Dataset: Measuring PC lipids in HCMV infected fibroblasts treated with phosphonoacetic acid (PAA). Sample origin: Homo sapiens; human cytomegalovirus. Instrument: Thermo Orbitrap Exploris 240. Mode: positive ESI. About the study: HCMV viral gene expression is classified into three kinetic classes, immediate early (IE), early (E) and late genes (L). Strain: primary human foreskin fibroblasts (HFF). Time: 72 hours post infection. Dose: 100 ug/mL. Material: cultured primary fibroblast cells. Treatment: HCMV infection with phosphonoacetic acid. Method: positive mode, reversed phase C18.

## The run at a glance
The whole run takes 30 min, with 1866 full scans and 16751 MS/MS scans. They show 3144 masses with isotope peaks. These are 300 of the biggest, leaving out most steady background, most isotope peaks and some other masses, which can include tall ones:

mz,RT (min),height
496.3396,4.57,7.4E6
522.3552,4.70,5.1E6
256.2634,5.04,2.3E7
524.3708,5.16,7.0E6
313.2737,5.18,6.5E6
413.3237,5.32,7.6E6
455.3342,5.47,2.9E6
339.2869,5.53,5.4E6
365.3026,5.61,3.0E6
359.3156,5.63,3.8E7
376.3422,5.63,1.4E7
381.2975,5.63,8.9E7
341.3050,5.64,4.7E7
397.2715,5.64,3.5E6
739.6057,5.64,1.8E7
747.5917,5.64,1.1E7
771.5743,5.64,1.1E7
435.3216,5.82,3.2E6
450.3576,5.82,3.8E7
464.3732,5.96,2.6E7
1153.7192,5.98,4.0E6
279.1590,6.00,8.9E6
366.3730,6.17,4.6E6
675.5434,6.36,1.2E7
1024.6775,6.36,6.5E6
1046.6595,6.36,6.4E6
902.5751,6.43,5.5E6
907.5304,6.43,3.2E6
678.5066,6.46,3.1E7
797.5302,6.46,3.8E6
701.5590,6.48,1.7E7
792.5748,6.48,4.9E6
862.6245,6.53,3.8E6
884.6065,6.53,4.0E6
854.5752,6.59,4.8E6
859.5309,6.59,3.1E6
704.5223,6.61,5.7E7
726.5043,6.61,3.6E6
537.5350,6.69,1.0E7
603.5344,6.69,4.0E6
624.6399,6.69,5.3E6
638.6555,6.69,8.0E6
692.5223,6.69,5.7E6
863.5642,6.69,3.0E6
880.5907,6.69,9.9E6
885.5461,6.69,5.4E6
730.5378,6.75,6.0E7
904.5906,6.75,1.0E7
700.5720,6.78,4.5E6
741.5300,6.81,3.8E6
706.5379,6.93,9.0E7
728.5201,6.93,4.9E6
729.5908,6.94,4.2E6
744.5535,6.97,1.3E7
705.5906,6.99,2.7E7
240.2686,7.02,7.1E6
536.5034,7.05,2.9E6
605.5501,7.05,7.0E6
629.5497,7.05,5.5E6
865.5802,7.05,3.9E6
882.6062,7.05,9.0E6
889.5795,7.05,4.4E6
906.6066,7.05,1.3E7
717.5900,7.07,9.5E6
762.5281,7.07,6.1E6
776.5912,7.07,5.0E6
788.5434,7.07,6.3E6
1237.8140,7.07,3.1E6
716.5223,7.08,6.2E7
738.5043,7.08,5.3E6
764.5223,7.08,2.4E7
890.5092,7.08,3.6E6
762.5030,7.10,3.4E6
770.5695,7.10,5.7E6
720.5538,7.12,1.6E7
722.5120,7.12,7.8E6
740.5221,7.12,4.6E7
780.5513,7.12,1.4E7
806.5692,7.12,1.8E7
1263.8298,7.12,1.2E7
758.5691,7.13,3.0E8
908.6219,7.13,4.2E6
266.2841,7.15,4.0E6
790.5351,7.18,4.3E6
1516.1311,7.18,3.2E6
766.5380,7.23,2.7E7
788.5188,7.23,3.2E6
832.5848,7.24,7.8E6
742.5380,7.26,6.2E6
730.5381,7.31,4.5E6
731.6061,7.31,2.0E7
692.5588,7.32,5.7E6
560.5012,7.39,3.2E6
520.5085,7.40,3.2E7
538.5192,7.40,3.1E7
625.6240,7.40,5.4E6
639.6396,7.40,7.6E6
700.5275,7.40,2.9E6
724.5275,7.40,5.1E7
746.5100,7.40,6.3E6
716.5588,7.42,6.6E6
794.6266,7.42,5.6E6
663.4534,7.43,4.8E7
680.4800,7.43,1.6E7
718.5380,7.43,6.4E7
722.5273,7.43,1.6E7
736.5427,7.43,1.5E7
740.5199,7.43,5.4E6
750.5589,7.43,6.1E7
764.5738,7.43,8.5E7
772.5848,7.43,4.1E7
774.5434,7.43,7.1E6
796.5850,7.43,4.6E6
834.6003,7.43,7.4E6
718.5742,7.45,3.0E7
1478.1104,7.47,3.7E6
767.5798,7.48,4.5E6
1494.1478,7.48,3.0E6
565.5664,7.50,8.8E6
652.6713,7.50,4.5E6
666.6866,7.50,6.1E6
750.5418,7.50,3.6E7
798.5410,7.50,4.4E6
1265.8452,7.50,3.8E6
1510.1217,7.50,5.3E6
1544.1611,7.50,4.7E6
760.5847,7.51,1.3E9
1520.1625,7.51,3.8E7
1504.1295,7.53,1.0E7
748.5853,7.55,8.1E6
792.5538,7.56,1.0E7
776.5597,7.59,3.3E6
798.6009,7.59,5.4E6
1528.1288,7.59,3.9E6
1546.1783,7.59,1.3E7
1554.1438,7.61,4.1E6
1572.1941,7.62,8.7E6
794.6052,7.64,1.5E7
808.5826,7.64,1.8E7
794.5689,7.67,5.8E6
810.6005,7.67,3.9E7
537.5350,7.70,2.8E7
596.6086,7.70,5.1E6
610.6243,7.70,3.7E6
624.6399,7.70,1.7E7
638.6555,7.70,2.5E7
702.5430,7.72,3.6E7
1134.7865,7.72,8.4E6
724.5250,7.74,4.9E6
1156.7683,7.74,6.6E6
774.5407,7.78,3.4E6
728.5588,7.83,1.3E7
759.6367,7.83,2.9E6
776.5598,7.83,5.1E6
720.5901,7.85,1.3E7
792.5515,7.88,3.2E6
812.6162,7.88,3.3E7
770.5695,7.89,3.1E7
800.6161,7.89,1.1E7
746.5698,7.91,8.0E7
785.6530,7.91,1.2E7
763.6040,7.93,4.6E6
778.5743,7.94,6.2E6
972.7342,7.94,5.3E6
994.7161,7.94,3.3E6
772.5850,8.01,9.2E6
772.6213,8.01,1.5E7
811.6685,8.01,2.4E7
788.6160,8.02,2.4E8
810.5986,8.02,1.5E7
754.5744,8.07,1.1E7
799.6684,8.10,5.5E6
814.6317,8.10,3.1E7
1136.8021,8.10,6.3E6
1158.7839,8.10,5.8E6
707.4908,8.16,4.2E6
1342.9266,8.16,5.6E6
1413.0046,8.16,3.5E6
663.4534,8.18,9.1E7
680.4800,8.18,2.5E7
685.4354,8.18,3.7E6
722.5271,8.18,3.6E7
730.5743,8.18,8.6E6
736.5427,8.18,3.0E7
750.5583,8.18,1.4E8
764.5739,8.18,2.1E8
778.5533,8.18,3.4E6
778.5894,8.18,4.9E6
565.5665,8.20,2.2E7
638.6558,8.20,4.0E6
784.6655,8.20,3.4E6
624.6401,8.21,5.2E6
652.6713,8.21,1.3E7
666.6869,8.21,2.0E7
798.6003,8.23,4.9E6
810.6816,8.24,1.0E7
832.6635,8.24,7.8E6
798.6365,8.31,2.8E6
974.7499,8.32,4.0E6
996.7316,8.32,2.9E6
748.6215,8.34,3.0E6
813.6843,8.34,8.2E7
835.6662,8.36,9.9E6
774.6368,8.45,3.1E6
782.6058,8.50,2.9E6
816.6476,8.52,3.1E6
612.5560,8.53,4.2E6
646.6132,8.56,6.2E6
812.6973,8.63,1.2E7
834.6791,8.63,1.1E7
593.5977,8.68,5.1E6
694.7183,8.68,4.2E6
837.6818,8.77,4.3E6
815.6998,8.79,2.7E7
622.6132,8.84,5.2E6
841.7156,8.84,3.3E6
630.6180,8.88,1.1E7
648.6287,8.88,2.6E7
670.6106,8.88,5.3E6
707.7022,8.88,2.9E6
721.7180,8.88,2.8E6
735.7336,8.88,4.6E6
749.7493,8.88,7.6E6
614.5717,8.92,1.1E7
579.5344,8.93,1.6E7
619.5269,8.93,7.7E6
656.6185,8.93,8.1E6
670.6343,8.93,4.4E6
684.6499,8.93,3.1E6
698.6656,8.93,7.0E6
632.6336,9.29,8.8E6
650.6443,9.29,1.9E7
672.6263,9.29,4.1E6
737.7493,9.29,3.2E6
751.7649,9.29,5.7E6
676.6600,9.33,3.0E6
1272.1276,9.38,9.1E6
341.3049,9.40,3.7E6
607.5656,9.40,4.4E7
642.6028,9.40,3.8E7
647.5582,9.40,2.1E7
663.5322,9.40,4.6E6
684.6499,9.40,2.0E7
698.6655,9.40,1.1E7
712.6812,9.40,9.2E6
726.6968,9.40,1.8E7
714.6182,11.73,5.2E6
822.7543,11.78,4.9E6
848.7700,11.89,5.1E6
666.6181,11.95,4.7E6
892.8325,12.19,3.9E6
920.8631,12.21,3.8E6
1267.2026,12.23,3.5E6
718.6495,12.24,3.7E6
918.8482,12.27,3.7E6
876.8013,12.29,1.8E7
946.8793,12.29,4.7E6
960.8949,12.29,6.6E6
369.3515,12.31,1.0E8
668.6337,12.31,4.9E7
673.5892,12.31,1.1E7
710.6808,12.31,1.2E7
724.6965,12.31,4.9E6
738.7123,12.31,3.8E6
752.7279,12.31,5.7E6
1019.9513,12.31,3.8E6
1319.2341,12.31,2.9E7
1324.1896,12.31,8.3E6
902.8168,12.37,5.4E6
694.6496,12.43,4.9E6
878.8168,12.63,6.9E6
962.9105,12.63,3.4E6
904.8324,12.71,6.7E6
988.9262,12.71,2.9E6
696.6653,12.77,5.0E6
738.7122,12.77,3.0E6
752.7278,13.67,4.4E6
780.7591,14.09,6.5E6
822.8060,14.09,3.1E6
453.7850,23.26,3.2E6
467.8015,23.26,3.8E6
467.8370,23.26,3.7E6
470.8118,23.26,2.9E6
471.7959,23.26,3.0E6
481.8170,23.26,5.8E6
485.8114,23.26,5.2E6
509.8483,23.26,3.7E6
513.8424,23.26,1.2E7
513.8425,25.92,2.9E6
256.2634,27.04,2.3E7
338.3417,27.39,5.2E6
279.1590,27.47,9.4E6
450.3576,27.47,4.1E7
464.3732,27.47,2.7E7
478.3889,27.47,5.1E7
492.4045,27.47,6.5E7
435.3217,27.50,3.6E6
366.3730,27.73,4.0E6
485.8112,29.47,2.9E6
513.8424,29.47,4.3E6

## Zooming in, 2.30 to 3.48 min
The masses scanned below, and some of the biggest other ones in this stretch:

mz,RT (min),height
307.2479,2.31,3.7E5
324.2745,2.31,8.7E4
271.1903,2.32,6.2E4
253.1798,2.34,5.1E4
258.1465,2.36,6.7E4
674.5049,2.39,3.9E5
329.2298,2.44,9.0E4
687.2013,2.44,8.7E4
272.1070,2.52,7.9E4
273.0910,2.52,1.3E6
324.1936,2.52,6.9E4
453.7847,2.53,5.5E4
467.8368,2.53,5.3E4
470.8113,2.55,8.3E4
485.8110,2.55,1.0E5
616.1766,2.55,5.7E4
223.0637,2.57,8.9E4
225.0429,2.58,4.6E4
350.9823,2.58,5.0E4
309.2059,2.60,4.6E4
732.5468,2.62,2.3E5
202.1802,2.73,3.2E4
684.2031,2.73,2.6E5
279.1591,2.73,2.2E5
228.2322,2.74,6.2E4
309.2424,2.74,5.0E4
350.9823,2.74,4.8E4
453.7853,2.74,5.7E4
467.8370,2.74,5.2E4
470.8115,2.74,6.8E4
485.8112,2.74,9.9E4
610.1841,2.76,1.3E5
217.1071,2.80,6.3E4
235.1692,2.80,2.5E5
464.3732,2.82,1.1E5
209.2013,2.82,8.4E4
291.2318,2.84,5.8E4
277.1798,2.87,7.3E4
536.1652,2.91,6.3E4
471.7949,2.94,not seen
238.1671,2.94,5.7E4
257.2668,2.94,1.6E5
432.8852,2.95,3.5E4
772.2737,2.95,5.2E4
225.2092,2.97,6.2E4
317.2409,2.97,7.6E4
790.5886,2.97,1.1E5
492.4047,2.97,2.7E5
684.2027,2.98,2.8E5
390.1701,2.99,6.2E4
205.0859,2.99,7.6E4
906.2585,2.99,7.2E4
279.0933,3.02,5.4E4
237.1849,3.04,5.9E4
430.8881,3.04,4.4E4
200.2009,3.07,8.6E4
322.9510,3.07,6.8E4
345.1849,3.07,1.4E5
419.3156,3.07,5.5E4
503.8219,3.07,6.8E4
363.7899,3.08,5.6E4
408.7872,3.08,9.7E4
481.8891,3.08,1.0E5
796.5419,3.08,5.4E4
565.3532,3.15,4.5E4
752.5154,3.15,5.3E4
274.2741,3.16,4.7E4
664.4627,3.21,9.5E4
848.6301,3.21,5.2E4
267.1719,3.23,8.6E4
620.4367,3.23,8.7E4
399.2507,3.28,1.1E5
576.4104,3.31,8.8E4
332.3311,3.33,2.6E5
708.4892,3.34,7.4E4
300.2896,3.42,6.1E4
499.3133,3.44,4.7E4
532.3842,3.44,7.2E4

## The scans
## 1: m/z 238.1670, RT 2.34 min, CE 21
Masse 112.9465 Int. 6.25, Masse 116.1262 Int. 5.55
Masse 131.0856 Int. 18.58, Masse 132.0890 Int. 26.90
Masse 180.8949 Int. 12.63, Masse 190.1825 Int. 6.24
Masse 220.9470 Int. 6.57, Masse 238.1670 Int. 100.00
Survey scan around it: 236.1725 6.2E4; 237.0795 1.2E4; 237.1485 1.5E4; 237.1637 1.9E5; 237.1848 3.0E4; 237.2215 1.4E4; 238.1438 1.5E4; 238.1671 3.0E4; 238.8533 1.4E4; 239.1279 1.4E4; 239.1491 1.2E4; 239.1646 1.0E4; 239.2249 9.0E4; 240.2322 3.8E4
The ion is C18H21+. What was isolated is the M+1 isotope of that ion.

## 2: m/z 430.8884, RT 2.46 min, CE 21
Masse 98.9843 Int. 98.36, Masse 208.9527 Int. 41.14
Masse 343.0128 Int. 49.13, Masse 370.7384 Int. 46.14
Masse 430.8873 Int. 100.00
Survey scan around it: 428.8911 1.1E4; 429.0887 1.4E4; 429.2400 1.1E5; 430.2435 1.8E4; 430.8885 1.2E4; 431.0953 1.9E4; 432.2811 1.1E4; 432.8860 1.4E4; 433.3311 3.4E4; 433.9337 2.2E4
Reads as inorganic or metal-containing ion. The spectrum may be mixed.

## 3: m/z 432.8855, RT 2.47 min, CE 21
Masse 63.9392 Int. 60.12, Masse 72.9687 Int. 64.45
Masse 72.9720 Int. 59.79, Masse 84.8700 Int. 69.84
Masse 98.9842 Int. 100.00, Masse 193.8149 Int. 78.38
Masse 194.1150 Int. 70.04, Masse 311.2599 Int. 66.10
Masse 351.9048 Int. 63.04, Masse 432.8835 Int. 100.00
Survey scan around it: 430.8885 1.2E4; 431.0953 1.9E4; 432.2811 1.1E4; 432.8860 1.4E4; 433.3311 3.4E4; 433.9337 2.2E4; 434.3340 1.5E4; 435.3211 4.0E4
Reads as inorganic or metal-containing ion. The spectrum may be mixed.

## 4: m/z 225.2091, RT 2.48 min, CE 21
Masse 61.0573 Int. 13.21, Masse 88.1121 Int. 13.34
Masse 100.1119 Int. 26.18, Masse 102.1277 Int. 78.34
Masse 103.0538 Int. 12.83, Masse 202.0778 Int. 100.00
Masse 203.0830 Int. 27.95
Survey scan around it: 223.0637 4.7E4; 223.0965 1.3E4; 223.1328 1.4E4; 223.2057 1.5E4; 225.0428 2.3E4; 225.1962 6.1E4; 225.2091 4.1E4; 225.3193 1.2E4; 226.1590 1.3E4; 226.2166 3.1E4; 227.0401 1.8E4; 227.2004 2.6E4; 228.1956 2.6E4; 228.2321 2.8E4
No formula scored well. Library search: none. The spectrum may be mixed.

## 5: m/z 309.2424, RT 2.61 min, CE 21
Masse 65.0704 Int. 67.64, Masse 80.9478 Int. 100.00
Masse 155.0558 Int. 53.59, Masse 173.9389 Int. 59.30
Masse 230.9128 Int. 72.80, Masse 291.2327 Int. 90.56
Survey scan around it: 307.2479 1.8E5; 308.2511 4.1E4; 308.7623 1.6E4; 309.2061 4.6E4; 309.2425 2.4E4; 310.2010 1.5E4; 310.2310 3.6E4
Ion formula probably C19H33O3+. This ion alone may not settle the call. The spectrum may be mixed.

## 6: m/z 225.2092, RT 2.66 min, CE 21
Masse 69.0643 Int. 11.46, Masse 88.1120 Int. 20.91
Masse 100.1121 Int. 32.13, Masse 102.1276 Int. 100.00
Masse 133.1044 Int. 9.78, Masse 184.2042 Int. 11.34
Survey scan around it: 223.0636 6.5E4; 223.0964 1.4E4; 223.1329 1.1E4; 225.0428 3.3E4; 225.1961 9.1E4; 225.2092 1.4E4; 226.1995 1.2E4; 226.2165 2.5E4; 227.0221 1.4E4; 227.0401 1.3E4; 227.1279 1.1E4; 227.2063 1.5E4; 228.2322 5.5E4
No formula scored well. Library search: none. The spectrum may be mixed.

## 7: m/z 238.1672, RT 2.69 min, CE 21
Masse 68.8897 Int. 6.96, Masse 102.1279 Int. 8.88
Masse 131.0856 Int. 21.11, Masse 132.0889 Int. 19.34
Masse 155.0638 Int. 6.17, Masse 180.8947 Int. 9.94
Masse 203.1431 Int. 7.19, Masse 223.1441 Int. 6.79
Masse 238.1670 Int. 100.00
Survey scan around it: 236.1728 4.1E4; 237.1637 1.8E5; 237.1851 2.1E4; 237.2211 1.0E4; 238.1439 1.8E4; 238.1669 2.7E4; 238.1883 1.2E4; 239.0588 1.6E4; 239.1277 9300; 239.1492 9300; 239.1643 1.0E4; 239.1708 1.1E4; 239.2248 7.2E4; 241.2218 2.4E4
The ion is C18H21+. What was isolated is the M+1 isotope of that ion. The spectrum may be mixed.

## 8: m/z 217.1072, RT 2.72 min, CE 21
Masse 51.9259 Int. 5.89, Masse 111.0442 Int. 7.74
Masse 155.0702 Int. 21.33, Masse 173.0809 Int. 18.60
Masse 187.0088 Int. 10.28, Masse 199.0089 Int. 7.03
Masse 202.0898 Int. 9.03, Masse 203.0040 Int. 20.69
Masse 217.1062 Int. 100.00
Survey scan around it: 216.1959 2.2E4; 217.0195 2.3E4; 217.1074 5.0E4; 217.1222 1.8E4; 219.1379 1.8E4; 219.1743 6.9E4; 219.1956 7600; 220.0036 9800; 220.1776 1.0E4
Ion formula probably C10H17O5+. The call may need more than this one scan.

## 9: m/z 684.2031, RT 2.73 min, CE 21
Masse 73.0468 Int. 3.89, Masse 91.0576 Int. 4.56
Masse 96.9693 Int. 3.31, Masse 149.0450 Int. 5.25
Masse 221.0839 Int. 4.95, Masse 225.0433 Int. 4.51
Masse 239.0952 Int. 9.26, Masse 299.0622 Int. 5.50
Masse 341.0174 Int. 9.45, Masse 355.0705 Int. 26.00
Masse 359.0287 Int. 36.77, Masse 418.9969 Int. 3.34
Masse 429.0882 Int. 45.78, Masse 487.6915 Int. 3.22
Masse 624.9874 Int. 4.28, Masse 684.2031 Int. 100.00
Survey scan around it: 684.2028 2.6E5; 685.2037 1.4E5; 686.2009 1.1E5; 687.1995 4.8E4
Reads as siloxane background ion.

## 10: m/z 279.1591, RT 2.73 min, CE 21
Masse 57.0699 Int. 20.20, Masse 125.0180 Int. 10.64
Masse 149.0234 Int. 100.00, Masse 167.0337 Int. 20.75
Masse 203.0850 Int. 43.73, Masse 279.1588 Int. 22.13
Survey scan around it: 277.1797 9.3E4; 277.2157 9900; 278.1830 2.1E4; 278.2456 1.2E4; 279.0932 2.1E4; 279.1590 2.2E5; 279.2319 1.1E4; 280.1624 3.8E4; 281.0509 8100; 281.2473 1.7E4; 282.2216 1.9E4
Tentatively MEHP, CCCCC(CC)COC(=O)c1ccccc1C(=O)O (C16H22O4, [M+H]+). Likely class: Benzene and substituted derivatives.
Ranked candidates for C16H22O4 [M+H]+: MEHP, CCCCC(CC)COC(=O)c1ccccc1C(=O)O, p=0.64; Octyl hydrogen phthalate, CCCCCCCCOC(=O)c1ccccc1C(=O)O, p=0.04; not listed, p=0.32
Assigned peaks: 57.0699 = C4H9+; 149.0234 = C8H5O3+; 167.0337 = C8H7O4+; 279.1588 = precursor

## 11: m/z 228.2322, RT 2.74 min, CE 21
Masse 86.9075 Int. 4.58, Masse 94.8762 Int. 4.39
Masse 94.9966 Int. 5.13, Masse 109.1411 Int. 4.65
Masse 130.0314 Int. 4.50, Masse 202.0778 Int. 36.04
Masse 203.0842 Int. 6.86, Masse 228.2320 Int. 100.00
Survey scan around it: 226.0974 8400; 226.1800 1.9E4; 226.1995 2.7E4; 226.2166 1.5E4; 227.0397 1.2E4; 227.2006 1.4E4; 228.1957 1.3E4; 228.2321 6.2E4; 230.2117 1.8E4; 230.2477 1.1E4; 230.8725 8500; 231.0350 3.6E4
Ion formula probably C14H30NO+. This scan alone may not settle the call.

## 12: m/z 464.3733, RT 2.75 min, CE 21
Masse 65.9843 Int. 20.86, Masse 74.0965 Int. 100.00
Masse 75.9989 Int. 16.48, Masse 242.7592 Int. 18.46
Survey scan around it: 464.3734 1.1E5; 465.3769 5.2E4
Ion formula probably C28H50NO4+.
Assigned peaks: 74.0965 = C4H12N+

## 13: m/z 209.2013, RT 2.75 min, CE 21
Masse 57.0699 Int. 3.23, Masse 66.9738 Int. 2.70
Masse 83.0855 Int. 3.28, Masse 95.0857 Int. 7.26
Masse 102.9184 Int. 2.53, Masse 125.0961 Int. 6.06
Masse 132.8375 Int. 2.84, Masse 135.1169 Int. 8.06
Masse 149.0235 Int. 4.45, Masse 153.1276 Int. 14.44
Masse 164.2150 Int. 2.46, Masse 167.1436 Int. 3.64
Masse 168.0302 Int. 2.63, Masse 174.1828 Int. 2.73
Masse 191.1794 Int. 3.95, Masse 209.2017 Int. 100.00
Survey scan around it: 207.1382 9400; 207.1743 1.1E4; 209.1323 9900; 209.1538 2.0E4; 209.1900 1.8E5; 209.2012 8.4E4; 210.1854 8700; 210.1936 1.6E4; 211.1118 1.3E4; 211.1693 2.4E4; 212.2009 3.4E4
No formula scored well. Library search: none. The spectrum may be mixed.

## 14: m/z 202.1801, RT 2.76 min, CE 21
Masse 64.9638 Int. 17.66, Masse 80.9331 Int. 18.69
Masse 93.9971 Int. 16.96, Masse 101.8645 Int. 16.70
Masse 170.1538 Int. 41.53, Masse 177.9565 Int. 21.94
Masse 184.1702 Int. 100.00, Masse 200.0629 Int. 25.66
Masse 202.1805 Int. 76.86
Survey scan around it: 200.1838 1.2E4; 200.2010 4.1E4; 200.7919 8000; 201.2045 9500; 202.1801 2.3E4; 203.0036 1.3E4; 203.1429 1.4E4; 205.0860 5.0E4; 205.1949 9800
The ion is C11H24NO2+.
Ranked candidates for C11H23NO2 [M+H]+: 11-aminoundecanoicacid, NCCCCCCCCCCC(=O)O, p=0.17; not listed, p=0.83
Assigned peaks: 170.1538 = C10H20NO+; 184.1702 = C11H22NO+; 202.1805 = precursor

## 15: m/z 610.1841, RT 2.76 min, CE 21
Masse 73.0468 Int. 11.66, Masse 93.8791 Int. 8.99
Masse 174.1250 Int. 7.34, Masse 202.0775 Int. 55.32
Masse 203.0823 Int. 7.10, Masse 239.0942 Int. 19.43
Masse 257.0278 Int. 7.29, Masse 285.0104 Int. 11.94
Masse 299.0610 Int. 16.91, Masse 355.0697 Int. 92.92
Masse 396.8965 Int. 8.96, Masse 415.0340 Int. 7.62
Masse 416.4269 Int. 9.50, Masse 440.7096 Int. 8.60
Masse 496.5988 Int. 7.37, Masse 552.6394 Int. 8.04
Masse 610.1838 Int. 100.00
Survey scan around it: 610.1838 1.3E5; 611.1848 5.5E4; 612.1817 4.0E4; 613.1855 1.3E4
Reads as siloxane background ion.

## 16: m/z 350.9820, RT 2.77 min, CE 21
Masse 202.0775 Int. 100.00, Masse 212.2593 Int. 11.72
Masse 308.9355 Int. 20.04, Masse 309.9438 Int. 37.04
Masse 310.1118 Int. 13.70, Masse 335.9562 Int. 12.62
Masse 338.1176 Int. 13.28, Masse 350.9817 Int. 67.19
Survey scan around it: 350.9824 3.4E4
Reads as inorganic or metal-containing ion.

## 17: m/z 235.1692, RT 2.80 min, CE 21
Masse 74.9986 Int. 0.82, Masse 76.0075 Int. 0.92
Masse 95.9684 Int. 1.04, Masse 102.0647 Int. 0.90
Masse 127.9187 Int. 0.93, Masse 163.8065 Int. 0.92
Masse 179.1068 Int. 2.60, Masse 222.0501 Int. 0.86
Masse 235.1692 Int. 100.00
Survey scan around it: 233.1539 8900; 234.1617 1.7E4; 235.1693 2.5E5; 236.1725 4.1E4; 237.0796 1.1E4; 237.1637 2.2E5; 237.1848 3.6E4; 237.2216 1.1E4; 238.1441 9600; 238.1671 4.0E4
Ion formula probably C15H23O2+.

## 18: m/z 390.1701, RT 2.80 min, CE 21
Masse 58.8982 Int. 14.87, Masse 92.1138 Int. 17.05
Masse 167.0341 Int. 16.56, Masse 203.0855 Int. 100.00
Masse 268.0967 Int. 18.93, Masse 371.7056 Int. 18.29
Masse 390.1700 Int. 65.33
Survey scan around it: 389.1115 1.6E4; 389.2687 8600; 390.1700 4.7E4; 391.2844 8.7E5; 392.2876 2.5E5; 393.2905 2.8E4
Ion formula probably C24H24NO4+. This scan alone may not settle the call.
Ranked candidates for C24H23NO4 [M+H]+: CCN(CCc1ccccc1)c1ccc(C(=O)c2ccccc2C(=O)O)c(O)c1, p=0.23; not listed, p=0.77
Assigned peaks: 167.0341 = C8H7O4+; 203.0855 = C16H11+; 268.0967 = C16H14NO3+; 390.1700 = precursor

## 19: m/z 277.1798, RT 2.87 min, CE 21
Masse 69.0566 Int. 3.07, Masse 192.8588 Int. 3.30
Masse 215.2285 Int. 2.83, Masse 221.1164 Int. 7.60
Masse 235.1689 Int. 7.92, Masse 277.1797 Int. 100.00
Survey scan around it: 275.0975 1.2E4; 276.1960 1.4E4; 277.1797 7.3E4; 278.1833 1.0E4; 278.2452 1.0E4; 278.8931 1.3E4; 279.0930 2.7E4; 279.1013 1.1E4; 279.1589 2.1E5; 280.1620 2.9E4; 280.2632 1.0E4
The ion is C17H25O3+.
Assigned peaks: 221.1164 = C13H17O3+; 235.1689 = C15H23O2+; 277.1797 = precursor

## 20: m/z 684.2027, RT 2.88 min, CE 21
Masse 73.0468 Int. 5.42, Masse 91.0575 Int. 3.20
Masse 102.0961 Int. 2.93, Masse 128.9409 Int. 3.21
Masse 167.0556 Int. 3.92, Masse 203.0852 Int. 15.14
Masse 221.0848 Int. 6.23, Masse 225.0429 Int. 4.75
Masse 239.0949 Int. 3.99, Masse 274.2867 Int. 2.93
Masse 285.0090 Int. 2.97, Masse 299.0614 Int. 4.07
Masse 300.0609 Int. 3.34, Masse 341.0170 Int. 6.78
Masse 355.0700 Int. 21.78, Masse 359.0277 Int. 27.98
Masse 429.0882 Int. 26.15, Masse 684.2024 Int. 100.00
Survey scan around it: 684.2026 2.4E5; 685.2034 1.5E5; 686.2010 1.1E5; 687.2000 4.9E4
Reads as siloxane background ion.

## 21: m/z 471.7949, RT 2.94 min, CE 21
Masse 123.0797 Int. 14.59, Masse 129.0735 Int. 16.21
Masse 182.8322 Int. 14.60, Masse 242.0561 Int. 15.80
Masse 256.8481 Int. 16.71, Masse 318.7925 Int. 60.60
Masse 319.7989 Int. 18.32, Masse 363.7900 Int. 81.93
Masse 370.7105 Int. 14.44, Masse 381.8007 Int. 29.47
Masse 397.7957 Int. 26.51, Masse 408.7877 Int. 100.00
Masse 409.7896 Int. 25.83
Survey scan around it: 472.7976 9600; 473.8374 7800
Reads as inorganic or metal-containing ion.

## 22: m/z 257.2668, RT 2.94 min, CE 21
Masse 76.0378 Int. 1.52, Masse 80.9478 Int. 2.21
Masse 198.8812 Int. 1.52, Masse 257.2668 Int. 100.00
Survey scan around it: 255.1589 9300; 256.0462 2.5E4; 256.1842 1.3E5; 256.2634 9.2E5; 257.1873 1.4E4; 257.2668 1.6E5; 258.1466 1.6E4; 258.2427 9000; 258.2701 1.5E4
Ion formula probably C16H34NO+. What was isolated is the M+1 isotope of that ion.

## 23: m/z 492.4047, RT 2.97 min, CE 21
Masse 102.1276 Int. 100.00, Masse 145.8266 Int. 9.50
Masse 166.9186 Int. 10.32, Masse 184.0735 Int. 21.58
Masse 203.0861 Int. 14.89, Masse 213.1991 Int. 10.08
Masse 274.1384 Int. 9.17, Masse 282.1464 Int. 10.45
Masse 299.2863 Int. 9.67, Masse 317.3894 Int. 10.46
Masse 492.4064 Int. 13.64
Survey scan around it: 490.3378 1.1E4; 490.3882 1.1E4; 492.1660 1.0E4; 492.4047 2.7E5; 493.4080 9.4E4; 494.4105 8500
Ion formula probably C30H54NO4+. This scan alone may not settle the call.
Assigned peaks: 102.1276 = C6H16N+; 492.4064 = precursor

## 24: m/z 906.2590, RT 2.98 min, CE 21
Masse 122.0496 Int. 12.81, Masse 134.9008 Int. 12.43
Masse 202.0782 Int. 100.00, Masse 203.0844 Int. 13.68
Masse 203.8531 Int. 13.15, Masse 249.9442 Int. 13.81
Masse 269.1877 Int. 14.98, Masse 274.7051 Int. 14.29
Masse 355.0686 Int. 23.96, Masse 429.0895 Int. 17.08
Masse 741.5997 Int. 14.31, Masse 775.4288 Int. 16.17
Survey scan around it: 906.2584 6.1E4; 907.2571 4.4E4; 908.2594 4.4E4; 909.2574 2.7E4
Reads as siloxane background ion. This scan alone may not settle the call.

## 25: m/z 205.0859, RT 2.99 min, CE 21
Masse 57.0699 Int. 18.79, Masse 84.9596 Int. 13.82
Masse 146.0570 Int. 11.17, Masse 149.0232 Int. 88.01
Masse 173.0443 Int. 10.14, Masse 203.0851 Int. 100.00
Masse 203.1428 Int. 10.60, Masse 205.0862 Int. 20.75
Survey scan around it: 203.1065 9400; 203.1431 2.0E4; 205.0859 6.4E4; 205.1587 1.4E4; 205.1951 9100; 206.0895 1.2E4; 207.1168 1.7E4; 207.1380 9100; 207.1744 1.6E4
Ion formula probably C12H13O3+.

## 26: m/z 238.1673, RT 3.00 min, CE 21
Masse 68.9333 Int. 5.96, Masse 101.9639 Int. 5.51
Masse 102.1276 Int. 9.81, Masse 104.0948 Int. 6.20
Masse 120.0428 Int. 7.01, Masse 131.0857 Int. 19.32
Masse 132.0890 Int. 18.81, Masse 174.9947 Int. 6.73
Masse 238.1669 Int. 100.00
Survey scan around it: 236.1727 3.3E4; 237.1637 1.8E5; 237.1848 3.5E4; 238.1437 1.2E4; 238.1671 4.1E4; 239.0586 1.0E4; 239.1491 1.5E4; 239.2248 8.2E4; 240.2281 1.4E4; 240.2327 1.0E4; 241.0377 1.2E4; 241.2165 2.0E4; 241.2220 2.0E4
The ion is C18H21+. What was isolated is the M+1 isotope of that ion.

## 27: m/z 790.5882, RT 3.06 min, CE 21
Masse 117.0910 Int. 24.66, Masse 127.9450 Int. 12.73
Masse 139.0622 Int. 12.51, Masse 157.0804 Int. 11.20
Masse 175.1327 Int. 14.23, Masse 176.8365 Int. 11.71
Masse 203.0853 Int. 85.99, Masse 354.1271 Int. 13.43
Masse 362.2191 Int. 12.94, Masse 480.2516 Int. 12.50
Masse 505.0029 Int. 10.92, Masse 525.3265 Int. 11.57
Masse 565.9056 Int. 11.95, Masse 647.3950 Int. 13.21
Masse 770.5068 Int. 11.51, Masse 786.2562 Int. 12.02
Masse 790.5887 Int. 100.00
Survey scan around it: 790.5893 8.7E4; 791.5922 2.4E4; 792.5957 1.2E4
The ion is C39H84NO14+. This scan alone may not settle the call.

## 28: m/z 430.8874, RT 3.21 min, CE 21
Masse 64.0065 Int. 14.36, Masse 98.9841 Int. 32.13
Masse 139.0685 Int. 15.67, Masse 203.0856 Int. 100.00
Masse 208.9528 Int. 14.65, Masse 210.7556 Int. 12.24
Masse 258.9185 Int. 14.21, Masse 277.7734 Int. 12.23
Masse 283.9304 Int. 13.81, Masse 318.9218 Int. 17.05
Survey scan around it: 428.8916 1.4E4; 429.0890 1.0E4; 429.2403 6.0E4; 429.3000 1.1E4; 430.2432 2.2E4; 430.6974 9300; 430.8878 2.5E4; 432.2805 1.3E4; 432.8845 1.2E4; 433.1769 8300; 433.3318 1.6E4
Reads as inorganic or metal-containing ion. The spectrum may be mixed.

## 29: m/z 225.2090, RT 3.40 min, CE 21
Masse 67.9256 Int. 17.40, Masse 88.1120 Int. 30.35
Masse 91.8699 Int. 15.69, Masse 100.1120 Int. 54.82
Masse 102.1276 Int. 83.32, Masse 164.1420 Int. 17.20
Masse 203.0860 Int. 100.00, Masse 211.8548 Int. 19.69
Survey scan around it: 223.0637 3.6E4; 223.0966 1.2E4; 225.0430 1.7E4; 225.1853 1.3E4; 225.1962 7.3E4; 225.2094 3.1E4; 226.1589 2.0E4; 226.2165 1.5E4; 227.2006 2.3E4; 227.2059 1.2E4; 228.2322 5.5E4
No formula scored well. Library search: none. The spectrum may be mixed.

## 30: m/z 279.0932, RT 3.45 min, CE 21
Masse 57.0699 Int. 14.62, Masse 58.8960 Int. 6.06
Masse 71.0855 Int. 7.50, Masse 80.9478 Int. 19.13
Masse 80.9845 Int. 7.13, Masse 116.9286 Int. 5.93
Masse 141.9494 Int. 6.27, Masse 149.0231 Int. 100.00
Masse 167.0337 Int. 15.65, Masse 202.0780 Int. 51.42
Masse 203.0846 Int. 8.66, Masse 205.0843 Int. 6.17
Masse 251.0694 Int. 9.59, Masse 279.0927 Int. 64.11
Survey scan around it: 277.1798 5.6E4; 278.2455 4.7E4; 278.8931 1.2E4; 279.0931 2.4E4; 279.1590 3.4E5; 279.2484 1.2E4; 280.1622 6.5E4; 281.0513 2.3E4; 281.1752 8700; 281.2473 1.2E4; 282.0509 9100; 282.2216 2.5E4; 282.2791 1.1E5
Ion formula probably C18H16OP+. The call may need more than this one scan. The spectrum may be mixed.

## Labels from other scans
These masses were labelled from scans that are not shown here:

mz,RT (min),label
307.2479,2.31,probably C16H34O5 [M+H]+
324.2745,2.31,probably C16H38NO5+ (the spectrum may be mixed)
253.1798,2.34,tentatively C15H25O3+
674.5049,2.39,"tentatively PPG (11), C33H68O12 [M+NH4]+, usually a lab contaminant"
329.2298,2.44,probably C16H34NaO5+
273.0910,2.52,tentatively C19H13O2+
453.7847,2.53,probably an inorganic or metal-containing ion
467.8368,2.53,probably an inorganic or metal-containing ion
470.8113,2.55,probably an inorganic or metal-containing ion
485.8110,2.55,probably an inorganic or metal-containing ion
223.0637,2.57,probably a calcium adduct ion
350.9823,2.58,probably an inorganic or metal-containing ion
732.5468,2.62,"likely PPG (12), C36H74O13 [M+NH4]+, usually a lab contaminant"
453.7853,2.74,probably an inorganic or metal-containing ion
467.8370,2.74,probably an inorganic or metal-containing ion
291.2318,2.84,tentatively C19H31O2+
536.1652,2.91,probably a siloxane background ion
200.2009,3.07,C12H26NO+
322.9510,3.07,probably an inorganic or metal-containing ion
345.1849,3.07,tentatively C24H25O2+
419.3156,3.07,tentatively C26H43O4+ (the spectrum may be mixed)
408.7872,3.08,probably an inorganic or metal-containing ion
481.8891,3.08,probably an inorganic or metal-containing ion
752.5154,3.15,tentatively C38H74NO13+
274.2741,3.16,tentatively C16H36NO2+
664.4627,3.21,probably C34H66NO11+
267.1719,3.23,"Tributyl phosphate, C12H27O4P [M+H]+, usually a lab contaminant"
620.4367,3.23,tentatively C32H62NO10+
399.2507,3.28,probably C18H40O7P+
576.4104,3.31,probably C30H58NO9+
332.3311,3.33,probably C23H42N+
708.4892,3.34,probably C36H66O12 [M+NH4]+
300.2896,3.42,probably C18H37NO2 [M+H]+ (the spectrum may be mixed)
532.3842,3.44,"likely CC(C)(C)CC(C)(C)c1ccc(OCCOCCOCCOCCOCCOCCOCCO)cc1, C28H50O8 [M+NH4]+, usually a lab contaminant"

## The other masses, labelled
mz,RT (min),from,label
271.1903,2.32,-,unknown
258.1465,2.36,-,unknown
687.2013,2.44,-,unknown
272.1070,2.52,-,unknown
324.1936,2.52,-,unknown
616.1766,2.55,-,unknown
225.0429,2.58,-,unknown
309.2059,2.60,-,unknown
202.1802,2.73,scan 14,C11H24NO2+
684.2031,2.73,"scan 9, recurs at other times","probably a siloxane background ion (perhaps background, or a peak's tail)"
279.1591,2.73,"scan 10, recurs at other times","tentatively MEHP, C16H22O4 [M+H]+, usually a lab contaminant (perhaps background, or a peak's tail)"
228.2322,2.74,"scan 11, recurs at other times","tentatively C14H30NO+ (perhaps background, or a peak's tail)"
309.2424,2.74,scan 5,tentatively C19H33O3+ (the spectrum may be mixed)
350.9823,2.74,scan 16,probably an inorganic or metal-containing ion
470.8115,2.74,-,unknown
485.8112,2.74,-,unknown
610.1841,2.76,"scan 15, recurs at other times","probably a siloxane background ion (perhaps background, or a peak's tail)"
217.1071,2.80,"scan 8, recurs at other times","tentatively C10H17O5+ (perhaps background, or a peak's tail)"
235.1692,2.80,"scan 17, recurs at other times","tentatively C15H23O2+ (perhaps background, or a peak's tail)"
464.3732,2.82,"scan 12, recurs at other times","tentatively C28H50NO4+ (perhaps background, or a peak's tail)"
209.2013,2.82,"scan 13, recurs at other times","unknown (perhaps background, or a peak's tail)"
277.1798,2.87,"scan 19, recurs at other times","C17H25O3+ (perhaps background, or a peak's tail)"
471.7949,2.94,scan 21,"probably an inorganic or metal-containing ion (not in the survey scan, so doubtful)"
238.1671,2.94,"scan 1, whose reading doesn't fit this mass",unknown
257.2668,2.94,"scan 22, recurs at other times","perhaps an isotope peak of C16H34NO+ (perhaps background, or a peak's tail)"
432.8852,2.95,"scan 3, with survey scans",probably an isotope peak of 430.8881
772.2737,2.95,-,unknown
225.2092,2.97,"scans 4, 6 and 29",unknown
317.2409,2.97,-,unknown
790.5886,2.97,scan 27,probably C39H84NO14+
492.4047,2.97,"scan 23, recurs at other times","tentatively C30H54NO4+ (perhaps background, or a peak's tail)"
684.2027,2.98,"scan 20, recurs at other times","probably a siloxane background ion (perhaps background, or a peak's tail)"
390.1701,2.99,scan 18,tentatively C24H24NO4+
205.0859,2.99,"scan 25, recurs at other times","tentatively C12H13O3+ (perhaps background, or a peak's tail)"
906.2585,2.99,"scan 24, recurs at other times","probably a siloxane background ion (perhaps background, or a peak's tail)"
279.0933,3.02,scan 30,tentatively C18H16OP+ (the spectrum may be mixed)
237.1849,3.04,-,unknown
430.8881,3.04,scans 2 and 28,probably an inorganic or metal-containing ion
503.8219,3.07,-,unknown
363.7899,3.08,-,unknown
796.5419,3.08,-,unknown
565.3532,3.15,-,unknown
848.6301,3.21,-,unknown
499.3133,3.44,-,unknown